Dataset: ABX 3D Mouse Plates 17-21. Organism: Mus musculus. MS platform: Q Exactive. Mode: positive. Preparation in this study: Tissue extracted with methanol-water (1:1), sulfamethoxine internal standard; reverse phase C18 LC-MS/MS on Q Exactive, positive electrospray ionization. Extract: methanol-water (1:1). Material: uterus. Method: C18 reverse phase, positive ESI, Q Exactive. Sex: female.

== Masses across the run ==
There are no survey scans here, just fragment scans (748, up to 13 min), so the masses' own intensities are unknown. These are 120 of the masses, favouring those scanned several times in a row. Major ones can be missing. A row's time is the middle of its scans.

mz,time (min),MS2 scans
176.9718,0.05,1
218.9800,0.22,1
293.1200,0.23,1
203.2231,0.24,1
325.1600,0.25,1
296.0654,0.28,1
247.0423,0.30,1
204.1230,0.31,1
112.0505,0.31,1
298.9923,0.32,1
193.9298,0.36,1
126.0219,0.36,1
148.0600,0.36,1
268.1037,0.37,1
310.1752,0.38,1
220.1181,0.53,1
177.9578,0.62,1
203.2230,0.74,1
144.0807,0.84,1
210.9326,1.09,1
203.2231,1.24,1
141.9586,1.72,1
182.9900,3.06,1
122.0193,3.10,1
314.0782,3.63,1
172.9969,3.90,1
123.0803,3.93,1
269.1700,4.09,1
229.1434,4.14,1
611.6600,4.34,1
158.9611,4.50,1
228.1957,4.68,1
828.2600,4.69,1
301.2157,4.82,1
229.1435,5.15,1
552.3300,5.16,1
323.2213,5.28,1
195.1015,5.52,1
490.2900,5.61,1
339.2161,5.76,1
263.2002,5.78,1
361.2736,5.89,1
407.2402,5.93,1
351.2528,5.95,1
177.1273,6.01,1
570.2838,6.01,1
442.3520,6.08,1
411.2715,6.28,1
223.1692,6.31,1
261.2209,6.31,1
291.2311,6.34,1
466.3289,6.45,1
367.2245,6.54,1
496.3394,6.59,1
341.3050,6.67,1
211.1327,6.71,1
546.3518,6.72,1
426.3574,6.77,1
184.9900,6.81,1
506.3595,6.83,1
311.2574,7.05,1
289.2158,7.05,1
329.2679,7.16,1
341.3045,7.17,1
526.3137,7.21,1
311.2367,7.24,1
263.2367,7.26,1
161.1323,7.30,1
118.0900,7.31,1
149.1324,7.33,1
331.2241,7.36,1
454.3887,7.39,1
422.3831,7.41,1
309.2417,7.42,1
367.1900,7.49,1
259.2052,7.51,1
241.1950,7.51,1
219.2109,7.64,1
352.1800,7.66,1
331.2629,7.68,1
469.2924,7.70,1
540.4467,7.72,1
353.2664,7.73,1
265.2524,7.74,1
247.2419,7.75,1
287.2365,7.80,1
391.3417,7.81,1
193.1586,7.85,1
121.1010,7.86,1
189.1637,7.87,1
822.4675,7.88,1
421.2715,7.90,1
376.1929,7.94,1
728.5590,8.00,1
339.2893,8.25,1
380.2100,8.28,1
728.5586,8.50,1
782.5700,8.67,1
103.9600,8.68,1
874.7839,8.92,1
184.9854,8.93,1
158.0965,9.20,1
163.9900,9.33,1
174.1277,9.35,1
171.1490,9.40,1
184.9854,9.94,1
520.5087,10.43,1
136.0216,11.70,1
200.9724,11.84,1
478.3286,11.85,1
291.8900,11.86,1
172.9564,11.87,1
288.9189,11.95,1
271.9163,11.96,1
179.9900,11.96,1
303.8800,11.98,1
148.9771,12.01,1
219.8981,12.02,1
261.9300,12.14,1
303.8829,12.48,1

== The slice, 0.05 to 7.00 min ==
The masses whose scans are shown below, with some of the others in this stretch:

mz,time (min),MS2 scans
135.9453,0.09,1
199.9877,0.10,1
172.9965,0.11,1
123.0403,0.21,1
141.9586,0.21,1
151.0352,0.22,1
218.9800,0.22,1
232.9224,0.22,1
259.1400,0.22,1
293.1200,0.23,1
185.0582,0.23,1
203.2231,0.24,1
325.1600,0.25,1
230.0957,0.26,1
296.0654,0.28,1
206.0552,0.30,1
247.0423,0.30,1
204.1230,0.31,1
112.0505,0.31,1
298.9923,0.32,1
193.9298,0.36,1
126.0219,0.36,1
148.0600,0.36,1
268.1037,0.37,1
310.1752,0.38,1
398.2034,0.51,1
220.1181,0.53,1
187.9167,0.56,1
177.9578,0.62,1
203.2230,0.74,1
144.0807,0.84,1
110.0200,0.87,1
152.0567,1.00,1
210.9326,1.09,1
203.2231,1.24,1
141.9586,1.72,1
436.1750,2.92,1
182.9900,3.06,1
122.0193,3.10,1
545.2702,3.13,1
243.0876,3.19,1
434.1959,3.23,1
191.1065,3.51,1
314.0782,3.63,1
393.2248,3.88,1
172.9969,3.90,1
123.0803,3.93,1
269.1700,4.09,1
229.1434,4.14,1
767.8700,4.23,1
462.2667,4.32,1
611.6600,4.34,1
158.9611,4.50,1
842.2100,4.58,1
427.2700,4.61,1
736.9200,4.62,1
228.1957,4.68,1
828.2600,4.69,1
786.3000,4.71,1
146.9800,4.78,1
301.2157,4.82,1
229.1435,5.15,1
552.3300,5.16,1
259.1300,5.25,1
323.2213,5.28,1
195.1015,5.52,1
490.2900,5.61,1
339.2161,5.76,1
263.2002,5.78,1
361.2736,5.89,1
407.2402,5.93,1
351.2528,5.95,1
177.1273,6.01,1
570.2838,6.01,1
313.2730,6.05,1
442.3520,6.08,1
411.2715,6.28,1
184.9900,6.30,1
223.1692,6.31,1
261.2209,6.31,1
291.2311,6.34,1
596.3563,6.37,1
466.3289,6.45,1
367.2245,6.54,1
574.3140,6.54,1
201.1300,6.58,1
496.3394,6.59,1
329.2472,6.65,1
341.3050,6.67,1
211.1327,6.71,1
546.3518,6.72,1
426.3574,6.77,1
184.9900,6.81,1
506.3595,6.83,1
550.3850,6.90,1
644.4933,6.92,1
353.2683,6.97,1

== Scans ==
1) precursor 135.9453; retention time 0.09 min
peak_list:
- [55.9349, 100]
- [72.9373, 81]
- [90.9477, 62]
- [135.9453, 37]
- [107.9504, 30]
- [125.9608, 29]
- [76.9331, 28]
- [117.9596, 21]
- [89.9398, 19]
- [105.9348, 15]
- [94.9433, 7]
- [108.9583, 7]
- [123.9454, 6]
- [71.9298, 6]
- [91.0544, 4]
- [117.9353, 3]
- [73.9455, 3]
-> Likely inorganic or metal-containing ion. Confidence 0.80.

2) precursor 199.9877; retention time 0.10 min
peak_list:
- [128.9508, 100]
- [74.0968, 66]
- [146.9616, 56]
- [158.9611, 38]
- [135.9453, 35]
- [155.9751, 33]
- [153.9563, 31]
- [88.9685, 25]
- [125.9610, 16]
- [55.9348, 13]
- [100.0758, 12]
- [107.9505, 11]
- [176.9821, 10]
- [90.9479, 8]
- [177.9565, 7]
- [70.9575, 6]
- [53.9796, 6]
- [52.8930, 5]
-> Likely inorganic or metal-containing ion. Confidence 0.80.

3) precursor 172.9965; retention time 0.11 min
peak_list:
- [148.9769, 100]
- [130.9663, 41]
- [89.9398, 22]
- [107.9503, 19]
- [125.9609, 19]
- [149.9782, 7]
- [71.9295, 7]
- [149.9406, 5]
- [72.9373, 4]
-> Likely inorganic or metal-containing ion. Confidence 0.80.

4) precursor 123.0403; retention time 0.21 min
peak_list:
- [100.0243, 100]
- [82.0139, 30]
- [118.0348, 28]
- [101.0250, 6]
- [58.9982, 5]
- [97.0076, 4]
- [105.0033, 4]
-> Reads as magnesium adduct ion (MgC4H7N2O+). Confidence 0.89.

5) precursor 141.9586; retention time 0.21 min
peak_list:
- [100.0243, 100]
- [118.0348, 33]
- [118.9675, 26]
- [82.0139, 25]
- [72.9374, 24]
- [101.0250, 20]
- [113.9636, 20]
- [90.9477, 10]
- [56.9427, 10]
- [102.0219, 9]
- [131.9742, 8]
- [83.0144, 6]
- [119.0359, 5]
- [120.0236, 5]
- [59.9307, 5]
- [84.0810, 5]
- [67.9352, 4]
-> Likely inorganic or metal-containing ion. This scan alone may not settle the call. Confidence 0.78.

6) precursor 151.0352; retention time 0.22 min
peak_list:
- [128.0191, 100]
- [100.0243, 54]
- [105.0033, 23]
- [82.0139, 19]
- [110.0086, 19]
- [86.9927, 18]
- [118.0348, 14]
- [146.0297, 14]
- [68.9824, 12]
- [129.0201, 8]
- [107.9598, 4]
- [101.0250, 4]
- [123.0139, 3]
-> Reads as magnesium adduct ion (MgC5H7N2O2+). Confidence 0.79.

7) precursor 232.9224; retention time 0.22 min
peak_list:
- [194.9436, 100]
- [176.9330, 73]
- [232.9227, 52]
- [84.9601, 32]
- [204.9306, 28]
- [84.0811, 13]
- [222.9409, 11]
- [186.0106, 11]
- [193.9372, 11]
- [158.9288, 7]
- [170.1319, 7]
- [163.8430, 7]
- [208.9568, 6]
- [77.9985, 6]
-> Likely inorganic or metal-containing ion. Confidence 0.80.

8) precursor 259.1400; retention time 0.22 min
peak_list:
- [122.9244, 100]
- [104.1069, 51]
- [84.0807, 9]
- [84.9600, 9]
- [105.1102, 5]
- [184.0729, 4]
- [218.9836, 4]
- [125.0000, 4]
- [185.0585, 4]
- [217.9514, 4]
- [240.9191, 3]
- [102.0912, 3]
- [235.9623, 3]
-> Best ion formula, uncertain: C10H19N4O4+. Another ion of the same compound would help confirm this. Some main peaks are unassigned, so the spectrum may be mixed.

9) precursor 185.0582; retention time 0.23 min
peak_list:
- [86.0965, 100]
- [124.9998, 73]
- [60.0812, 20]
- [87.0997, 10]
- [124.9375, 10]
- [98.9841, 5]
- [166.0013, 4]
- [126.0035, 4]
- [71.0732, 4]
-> Small ions: 60.0812 C3H10N+.

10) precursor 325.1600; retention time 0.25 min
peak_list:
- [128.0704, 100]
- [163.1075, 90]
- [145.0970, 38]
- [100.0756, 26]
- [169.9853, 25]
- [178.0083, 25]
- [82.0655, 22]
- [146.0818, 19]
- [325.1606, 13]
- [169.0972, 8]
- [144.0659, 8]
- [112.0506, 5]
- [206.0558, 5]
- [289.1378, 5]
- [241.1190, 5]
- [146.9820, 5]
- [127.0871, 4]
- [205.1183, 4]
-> [M+H]+ of C12H24N2O8; probably 5-(beta-galactosyloxy)-lysine, NCC(CCC(N)C(=O)O)OC1OC(CO)C(O)C(O)C1O or a near isomer. Confidence 0.70.
Annotated peaks: 325.1606: C12H25N2O8+ precursor; 241.1190: C11H17N2O4+; 205.1183: C8H17N2O4+; 169.0972: C8H13N2O2+; 163.1075: C6H15N2O3+; 146.0818: C6H12NO3+; 145.0970: C6H13N2O2+; 144.0659: C6H10NO3+; 128.0704: C6H10NO2+; 127.0871: C6H11N2O+; 100.0756: C5H10NO+; 82.0655: C5H8N+

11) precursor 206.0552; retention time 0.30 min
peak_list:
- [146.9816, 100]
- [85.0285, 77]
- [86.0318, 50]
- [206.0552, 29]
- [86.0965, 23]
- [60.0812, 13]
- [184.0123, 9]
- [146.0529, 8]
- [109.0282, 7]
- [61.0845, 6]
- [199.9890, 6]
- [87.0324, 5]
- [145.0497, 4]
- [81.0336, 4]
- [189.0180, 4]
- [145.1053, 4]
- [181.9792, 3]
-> [M+Na]+ of C5H14NO4P; best candidate, uncertain: Phosphocholine, C[N+](C)(C)CCOP(=O)([O-])O. Confidence 0.66.
Annotated peaks: 206.0552: C5H14NNaO4P+ precursor; 146.9816: C2H5NaO4P+; 86.0965: C5H12N+; 81.0336: C5H5O+; 60.0812: C3H10N+
Chance of each structure for C5H14NO4P [M+Na]+: Phosphocholine, C[N+](C)(C)CCOP(=O)([O-])O: 0.66; none of these: 0.34

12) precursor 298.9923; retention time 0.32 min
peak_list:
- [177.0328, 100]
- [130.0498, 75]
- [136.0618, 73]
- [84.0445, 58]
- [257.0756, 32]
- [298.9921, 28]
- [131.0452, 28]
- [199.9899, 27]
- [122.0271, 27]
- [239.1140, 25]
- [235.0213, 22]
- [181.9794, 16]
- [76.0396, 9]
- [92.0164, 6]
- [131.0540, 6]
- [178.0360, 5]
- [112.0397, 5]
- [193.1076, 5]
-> Small ions: 84.0445 C4H6NO+, 76.0396 C2H6NO2+.

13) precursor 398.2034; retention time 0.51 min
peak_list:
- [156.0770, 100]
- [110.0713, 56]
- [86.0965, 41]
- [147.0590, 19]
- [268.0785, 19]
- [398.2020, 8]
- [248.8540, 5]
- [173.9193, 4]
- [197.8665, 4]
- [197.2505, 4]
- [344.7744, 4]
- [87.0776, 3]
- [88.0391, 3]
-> [M+H]+ of C17H27N5O6; a weak lead is CC(C)CC(NC(=O)C(N)CCC(=O)O)C(=O)NC(Cc1cnc[nH]1)C(=O)O or something close to it. Confidence 0.51.
Annotated peaks: 398.2020: C17H28N5O6+ precursor; 156.0770: C6H10N3O2+; 110.0713: C5H8N3+; 86.0965: C5H12N+

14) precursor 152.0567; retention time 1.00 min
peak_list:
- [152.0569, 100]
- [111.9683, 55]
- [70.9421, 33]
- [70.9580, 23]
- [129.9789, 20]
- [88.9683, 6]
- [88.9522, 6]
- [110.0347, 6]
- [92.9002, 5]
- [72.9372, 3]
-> Likely inorganic or metal-containing ion. Confidence 0.80.

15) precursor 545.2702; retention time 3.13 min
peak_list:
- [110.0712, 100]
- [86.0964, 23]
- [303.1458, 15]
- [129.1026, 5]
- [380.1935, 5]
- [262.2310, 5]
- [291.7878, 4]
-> Ion C26H37N6O7+, likely [M+H]+ of C26H36N6O7; structure open. Confidence 0.88.
Annotated peaks: 380.1935: C17H26N5O5+; 303.1458: C15H19N4O3+; 129.1026: C6H13N2O+; 110.0712: C5H8N3+; 86.0964: C5H12N+

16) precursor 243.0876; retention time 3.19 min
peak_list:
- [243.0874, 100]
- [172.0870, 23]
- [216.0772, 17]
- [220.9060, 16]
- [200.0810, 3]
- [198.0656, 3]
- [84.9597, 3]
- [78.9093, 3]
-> [M+H]+ of C12H10N4O2, probably lumichrome, Cc1cc2nc3[nH]c(=O)[nH]c(=O)c3nc2cc1C. Confidence 0.73.
Annotated peaks: 243.0874: C12H11N4O2+ precursor; 216.0772: C11H10N3O2+; 200.0810: C11H10N3O+; 198.0656: C11H8N3O+; 172.0870: C10H10N3+
Chance of each structure for C12H10N4O2 [M+H]+: lumichrome, Cc1cc2nc3[nH]c(=O)[nH]c(=O)c3nc2cc1C: 0.73; Cc1cc(C)c2nc3c(=O)[nH][nH]c(=O)c3nc2c1: 0.03; none of these: 0.24

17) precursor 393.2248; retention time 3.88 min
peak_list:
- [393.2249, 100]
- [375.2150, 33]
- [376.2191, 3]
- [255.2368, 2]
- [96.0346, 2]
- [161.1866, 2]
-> Ion C20H34NaO6+, likely [M+Na]+ of C20H34O6; structure open. Confidence 0.77.
Annotated peaks: 393.2249: C20H34NaO6+ precursor; 375.2150: C20H32NaO5+
Chance of each structure for C20H34O6 [M+Na]+: 6-keto-PGF1a, CCCCCC(O)C=CC1C(O)CC(O)C1CC(=O)CCCCC(=O)O: 0.38; CCCCCC(O)C=CC1OC(C(O)CC=CCCCC(=O)O)CC1O: 0.11; CC1(O)CC23CC1CCC2C(C)(O)C1CC(O)C(C)(C)C1(O)C(O)C3O: 0.08; none of these: 0.43

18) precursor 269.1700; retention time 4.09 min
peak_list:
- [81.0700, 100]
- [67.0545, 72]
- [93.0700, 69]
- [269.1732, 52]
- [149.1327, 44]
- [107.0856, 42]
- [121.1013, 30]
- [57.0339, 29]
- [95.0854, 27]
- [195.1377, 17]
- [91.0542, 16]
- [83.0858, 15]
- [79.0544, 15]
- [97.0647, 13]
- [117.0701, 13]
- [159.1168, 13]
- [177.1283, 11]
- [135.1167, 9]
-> Small ions: 149.1327 C11H17+, 135.1167 C10H15+, 121.1013 C9H13+, 107.0856 C8H11+, 97.0647 C6H9O+, 95.0854 C7H11+, 93.0700 C7H9+, 91.0542 C7H7+, 83.0858 C6H11+, 81.0700 C6H9+, 79.0544 C6H7+, 67.0545 C5H7+, 57.0339 C3H5O+.

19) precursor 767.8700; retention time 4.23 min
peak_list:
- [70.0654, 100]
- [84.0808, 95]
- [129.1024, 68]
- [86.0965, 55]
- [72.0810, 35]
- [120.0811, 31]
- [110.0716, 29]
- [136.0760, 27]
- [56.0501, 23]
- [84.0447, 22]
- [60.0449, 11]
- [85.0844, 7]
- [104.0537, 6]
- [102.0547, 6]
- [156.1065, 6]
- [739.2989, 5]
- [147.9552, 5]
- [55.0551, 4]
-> Small ions: 136.0760 C8H10NO+, 129.1024 C6H13N2O+, 120.0811 C8H10N+, 110.0716 C5H8N3+, 102.0547 C4H8NO2+, 86.0965 C5H12N+, 84.0808 C5H10N+, 84.0447 C4H6NO+, 72.0810 C4H10N+, 70.0654 C4H8N+, 60.0449 C2H6NO+.

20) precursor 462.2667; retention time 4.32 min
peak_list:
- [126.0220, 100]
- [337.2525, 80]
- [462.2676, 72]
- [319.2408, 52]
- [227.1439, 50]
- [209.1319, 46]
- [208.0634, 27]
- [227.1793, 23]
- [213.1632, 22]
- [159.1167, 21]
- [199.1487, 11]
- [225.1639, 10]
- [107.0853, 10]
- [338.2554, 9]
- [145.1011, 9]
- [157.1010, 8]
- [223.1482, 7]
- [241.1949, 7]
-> Best ion formula, uncertain: C26H40NO4S+. Confidence 0.64.
Annotated peaks: 462.2676: C26H40NO4S+ precursor; 337.2525: C24H33O+; 319.2408: C24H31+; 241.1949: C18H25+; 227.1793: C17H23+; 227.1439: C16H19O+; 225.1639: C17H21+; 223.1482: C17H19+; 213.1632: C16H21+; 209.1319: C16H17+; 208.0634: C7H14NO4S+; 199.1487: C15H19+; 159.1167: C12H15+; 157.1010: C12H13+; 145.1011: C11H13+; 126.0220: C2H8NO3S+; 107.0853: C8H11+

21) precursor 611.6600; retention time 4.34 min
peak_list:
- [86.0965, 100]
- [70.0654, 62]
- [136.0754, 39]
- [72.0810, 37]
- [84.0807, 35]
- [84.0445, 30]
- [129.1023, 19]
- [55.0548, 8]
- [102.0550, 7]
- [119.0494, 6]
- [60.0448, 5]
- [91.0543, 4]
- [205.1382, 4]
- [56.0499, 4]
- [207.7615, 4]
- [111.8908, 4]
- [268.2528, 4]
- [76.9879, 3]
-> Small ions: 136.0754 C8H10NO+, 129.1023 C6H13N2O+, 102.0550 C4H8NO2+, 86.0965 C5H12N+, 84.0807 C5H10N+, 84.0445 C4H6NO+, 72.0810 C4H10N+, 70.0654 C4H8N+, 60.0448 C2H6NO+, 55.0548 C4H7+.

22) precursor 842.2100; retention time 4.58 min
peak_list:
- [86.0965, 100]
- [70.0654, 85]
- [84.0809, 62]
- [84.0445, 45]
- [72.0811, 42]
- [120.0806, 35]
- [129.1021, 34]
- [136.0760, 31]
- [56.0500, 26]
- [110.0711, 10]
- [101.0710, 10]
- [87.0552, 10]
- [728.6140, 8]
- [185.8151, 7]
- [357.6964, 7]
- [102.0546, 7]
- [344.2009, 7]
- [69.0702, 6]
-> Small ions: 136.0760 C8H10NO+, 129.1021 C6H13N2O+, 120.0806 C8H10N+, 110.0711 C5H8N3+, 102.0546 C4H8NO2+, 101.0710 C4H9N2O+, 87.0552 C3H7N2O+, 86.0965 C5H12N+, 84.0809 C5H10N+, 84.0445 C4H6NO+, 72.0811 C4H10N+, 70.0654 C4H8N+, 69.0702 C5H9+, 56.0500 C3H6N+.

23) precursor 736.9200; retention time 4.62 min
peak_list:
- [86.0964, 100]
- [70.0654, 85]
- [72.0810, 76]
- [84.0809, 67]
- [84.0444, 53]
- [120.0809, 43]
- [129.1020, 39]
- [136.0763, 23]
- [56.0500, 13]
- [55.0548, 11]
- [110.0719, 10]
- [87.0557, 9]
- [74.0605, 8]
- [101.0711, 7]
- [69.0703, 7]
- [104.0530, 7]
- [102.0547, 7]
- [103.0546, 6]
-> Small ions: 129.1020 C6H13N2O+, 120.0809 C8H10N+, 103.0546 C8H7+, 102.0547 C4H8NO2+, 101.0711 C4H9N2O+, 87.0557 C3H7N2O+, 86.0964 C5H12N+, 84.0809 C5H10N+, 84.0444 C4H6NO+, 74.0605 C3H8NO+, 72.0810 C4H10N+, 70.0654 C4H8N+, 69.0703 C5H9+, 56.0500 C3H6N+, 55.0548 C4H7+.

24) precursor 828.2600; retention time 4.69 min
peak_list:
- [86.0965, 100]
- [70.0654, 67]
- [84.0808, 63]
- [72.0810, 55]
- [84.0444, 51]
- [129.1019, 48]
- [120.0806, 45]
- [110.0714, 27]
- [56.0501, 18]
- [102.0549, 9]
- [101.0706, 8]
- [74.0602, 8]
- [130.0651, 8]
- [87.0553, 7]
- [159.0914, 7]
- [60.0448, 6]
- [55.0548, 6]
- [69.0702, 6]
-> Small ions: 159.0914 C10H11N2+, 130.0651 C9H8N+, 129.1019 C6H13N2O+, 120.0806 C8H10N+, 110.0714 C5H8N3+, 102.0549 C4H8NO2+, 101.0706 C4H9N2O+, 87.0553 C3H7N2O+, 86.0965 C5H12N+, 84.0808 C5H10N+, 84.0444 C4H6NO+, 74.0602 C3H8NO+, 72.0810 C4H10N+, 70.0654 C4H8N+, 69.0702 C5H9+, 60.0448 C2H6NO+, 55.0548 C4H7+.

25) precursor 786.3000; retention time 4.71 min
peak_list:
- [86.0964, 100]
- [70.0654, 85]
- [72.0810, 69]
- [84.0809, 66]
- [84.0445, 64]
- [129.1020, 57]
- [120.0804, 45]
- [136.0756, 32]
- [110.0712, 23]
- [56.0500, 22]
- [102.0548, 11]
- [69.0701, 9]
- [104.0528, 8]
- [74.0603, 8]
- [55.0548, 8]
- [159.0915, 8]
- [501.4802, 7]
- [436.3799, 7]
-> Small ions: 159.0915 C10H11N2+, 136.0756 C8H10NO+, 129.1020 C6H13N2O+, 120.0804 C8H10N+, 110.0712 C5H8N3+, 102.0548 C4H8NO2+, 86.0964 C5H12N+, 84.0809 C5H10N+, 84.0445 C4H6NO+, 74.0603 C3H8NO+, 72.0810 C4H10N+, 70.0654 C4H8N+, 69.0701 C5H9+, 56.0500 C3H6N+, 55.0548 C4H7+.

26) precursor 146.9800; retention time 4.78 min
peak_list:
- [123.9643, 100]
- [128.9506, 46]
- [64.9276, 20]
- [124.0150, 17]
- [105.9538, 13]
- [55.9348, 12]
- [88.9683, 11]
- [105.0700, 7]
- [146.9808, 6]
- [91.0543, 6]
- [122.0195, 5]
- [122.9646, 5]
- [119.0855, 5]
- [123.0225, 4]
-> Likely inorganic or metal-containing ion. Confidence 0.80.

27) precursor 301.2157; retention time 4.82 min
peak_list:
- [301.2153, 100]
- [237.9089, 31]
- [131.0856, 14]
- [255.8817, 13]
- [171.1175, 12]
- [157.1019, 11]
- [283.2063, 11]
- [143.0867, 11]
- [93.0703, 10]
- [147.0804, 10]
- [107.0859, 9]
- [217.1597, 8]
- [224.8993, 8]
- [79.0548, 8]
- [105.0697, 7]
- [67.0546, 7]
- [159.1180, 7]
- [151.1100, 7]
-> Best ion formula, uncertain: C20H29O2+. Confidence 0.81.
Annotated peaks: 301.2153: C20H29O2+ precursor; 283.2063: C20H27O+; 171.1175: C13H15+; 157.1019: C12H13+; 147.0804: C10H11O+; 131.0856: C10H11+; 107.0859: C8H11+; 105.0697: C8H9+; 93.0703: C7H9+; 79.0548: C6H7+; 67.0546: C5H7+

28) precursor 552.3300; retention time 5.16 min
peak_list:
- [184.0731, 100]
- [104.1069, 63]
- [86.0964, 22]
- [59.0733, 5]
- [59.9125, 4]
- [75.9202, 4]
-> Tentatively the lipid LPC 18:2;O2 (C26H50NO9P, [M+H]+). Confidence 0.91.
Annotated peaks: 184.0731: C5H15NO4P+; 104.1069: C5H14NO+; 86.0964: C5H12N+

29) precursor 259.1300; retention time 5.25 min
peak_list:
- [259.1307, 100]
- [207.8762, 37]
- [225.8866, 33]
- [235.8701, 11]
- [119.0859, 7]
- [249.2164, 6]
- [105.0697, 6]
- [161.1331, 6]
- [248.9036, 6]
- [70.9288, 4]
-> Likely inorganic or metal-containing ion. Confidence 0.80.

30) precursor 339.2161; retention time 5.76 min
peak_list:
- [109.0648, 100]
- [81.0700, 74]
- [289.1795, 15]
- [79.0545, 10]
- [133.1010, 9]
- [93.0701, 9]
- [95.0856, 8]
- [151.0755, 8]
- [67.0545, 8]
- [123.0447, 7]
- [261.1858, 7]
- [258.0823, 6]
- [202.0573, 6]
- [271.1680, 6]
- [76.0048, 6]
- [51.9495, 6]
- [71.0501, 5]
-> Ion C19H31O5+, likely [M+H]+ of C19H30O5; structure open. Confidence 0.81.
Annotated peaks: 289.1795: C18H25O3+; 261.1858: C17H25O2+; 151.0755: C9H11O2+; 133.1010: C10H13+; 123.0447: C7H7O2+; 109.0648: C7H9O+; 95.0856: C7H11+; 93.0701: C7H9+; 81.0700: C6H9+; 79.0545: C6H7+; 71.0501: C4H7O+; 67.0545: C5H7+

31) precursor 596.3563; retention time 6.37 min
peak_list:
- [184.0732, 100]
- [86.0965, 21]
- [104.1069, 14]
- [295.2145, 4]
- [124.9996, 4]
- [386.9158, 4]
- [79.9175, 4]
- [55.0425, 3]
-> Likely the lipid PC 20:1;O2 (C28H54NO10P, [M+H]+). Confidence 0.80.
Annotated peaks: 184.0732: C5H15NO4P+; 104.1069: C5H14NO+; 86.0965: C5H12N+

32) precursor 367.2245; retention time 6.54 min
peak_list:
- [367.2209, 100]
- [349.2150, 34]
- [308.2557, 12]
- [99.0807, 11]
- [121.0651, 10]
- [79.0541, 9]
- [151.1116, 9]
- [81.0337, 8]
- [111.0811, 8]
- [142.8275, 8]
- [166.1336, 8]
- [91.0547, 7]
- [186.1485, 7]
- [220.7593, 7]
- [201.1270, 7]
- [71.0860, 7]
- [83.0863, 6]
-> Precursor loses H2O to 349.2150. Small ions: 166.1336 C9H16N3+, 151.1116 C10H15O+, 121.0651 C8H9O+, 99.0807 C6H11O+, 91.0547 C7H7+, 81.0337 C5H5O+, 79.0541 C6H7+, 71.0860 C5H11+.

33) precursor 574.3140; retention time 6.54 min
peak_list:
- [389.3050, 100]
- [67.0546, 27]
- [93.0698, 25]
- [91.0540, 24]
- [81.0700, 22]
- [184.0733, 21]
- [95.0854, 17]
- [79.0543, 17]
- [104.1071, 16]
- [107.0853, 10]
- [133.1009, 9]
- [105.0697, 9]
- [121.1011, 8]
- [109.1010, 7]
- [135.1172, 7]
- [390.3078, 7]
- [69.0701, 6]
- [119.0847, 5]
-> Tentatively the lipid LPS 22:4 (C28H48NO9P, [M+H]+). Confidence 0.61.
Annotated peaks: 389.3050: C25H41O3+; 184.0733: C5H15NO4P+; 135.1172: C10H15+; 133.1009: C10H13+; 121.1011: C9H13+; 119.0847: C9H11+; 109.1010: C8H13+; 107.0853: C8H11+; 105.0697: C8H9+; 104.1071: C5H14NO+; 95.0854: C7H11+; 93.0698: C7H9+; 91.0540: C7H7+; 81.0700: C6H9+; 79.0543: C6H7+; 69.0701: C5H9+; 67.0546: C5H7+

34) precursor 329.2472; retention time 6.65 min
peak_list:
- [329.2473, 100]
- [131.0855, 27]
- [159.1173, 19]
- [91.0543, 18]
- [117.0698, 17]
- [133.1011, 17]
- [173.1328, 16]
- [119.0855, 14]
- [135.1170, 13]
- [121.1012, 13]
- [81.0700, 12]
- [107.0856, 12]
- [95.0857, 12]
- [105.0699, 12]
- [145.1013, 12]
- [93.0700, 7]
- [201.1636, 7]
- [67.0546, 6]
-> Likely the lipid FA 22:5;O (C22H34O3, [M+H-H2O]+). Confidence 0.83.
Annotated peaks: 329.2473: C22H33O2+ precursor; 201.1636: C15H21+; 173.1328: C13H17+; 159.1173: C12H15+; 145.1013: C11H13+; 135.1170: C10H15+; 133.1011: C10H13+; 131.0855: C10H11+; 121.1012: C9H13+; 119.0855: C9H11+; 117.0698: C9H9+; 107.0856: C8H11+; 105.0699: C8H9+; 95.0857: C7H11+; 93.0700: C7H9+; 91.0543: C7H7+; 81.0700: C6H9+; 67.0546: C5H7+

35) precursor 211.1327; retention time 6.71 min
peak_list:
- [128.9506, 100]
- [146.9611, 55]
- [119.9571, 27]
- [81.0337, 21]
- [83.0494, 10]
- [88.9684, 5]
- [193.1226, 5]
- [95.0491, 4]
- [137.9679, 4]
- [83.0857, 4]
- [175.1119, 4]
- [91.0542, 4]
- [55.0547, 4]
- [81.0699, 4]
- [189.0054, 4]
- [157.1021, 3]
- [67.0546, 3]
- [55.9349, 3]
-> Ion C12H19O3+, likely [M+H]+ of C12H18O3; structure open. Some main peaks are unassigned, so the spectrum may be mixed.

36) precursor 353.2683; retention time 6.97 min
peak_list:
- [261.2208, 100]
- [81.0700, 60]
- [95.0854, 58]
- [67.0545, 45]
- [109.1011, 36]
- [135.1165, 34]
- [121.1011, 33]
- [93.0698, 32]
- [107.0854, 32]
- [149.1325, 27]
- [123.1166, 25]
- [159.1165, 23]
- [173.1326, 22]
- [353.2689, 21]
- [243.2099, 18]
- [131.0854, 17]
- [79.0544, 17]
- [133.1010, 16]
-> Tentatively the lipid MG 18:3 (C21H36O4, [M+H]+). Confidence 0.57.
Annotated peaks: 353.2689: C21H37O4+ precursor; 261.2208: C18H29O+; 243.2099: C18H27+; 173.1326: C13H17+; 159.1165: C12H15+; 149.1325: C11H17+; 135.1165: C10H15+; 133.1010: C10H13+; 131.0854: C10H11+; 123.1166: C9H15+; 121.1011: C9H13+; 109.1011: C8H13+; 107.0854: C8H11+; 95.0854: C7H11+; 93.0698: C7H9+; 81.0700: C6H9+; 79.0544: C6H7+; 67.0545: C5H7+

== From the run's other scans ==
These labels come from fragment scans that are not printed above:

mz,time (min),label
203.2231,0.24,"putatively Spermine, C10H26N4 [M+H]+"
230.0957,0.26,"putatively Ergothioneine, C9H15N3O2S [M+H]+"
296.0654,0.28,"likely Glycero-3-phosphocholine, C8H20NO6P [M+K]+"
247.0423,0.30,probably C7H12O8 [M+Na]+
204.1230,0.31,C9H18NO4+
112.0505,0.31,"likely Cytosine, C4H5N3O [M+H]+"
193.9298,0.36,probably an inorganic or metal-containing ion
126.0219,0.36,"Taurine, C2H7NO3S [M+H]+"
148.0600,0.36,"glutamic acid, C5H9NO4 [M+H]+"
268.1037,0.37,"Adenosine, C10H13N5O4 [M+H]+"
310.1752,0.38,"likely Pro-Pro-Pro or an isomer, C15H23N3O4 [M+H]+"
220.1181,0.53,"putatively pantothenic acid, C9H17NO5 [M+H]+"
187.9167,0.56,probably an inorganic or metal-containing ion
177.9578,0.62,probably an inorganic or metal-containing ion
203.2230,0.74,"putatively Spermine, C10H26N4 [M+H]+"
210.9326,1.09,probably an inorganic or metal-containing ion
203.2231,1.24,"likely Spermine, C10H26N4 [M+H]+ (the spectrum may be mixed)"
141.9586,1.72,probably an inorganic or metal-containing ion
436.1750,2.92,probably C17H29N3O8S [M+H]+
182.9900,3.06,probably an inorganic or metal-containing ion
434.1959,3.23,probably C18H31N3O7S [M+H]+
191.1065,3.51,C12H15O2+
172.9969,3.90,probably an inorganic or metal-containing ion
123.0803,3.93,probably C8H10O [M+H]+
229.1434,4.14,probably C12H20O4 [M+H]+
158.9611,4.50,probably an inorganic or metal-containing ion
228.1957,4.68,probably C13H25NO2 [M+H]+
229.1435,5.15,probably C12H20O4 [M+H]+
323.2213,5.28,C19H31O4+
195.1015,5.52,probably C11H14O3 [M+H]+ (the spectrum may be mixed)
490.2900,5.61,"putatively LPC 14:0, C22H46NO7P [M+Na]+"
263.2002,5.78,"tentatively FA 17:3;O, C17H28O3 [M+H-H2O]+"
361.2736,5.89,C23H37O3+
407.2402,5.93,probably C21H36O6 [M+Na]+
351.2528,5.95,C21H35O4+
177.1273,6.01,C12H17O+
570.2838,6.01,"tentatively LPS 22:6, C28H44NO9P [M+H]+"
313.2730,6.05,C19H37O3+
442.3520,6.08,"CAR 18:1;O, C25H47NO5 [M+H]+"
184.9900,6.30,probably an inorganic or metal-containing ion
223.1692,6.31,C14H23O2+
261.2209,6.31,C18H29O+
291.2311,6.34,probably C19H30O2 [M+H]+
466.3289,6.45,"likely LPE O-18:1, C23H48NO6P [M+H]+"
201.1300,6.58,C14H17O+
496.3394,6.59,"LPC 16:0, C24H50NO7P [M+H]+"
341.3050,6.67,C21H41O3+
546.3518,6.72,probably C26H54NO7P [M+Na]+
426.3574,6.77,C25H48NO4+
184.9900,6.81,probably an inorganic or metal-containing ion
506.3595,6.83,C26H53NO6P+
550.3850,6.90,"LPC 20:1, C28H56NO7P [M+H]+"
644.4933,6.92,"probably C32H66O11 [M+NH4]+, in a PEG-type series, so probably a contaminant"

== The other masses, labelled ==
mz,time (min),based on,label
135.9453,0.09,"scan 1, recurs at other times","probably an inorganic or metal-containing ion (perhaps background, or a peak's tail)"
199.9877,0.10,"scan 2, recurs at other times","probably an inorganic or metal-containing ion (perhaps background, or a peak's tail)"
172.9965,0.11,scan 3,probably an inorganic or metal-containing ion
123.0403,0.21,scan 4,probably a magnesium adduct ion
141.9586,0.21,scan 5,probably an inorganic or metal-containing ion
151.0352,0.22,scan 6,probably a magnesium adduct ion
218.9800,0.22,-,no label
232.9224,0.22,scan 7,probably an inorganic or metal-containing ion
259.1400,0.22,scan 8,tentatively C10H19N4O4+ (the spectrum may be mixed)
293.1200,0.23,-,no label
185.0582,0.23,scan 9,no label
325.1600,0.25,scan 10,"likely 5-(beta-galactosyloxy)-lysine or an isomer, C12H24N2O8 [M+H]+"
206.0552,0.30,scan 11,"tentatively Phosphocholine, C5H14NO4P [M+Na]+"
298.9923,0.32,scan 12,no label
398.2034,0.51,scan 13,"tentatively CC(C)CC(NC(=O)C(N)CCC(=O)O)C(=O)NC(Cc1cnc[nH]1)C(=O)O or an isomer, C17H27N5O6 [M+H]+"
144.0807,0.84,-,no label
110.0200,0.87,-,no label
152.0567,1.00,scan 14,probably an inorganic or metal-containing ion
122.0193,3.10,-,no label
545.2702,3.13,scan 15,probably C26H36N6O7 [M+H]+
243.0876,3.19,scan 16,"likely lumichrome, C12H10N4O2 [M+H]+"
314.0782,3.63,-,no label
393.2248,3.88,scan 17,probably C20H34O6 [M+Na]+
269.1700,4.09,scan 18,no label
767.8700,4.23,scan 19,no label
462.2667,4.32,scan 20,tentatively C26H40NO4S+
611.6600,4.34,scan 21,no label
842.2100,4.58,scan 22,no label
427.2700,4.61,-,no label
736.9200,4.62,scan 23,no label
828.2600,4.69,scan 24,no label
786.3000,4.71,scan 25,no label
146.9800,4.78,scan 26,probably an inorganic or metal-containing ion
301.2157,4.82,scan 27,tentatively C20H29O2+
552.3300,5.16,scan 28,"tentatively LPC 18:2;O2, C26H50NO9P [M+H]+"
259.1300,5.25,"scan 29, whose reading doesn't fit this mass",no label
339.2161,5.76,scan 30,probably C19H30O5 [M+H]+
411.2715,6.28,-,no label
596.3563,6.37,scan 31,"likely PC 20:1;O2, C28H54NO10P [M+H]+"
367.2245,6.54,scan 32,no label
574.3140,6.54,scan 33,"tentatively LPS 22:4, C28H48NO9P [M+H]+"
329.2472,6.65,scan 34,"likely FA 22:5;O, C22H34O3 [M+H-H2O]+"
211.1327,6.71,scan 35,probably C12H18O3 [M+H]+ (the spectrum may be mixed)
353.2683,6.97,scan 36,"tentatively MG 18:3, C21H36O4 [M+H]+"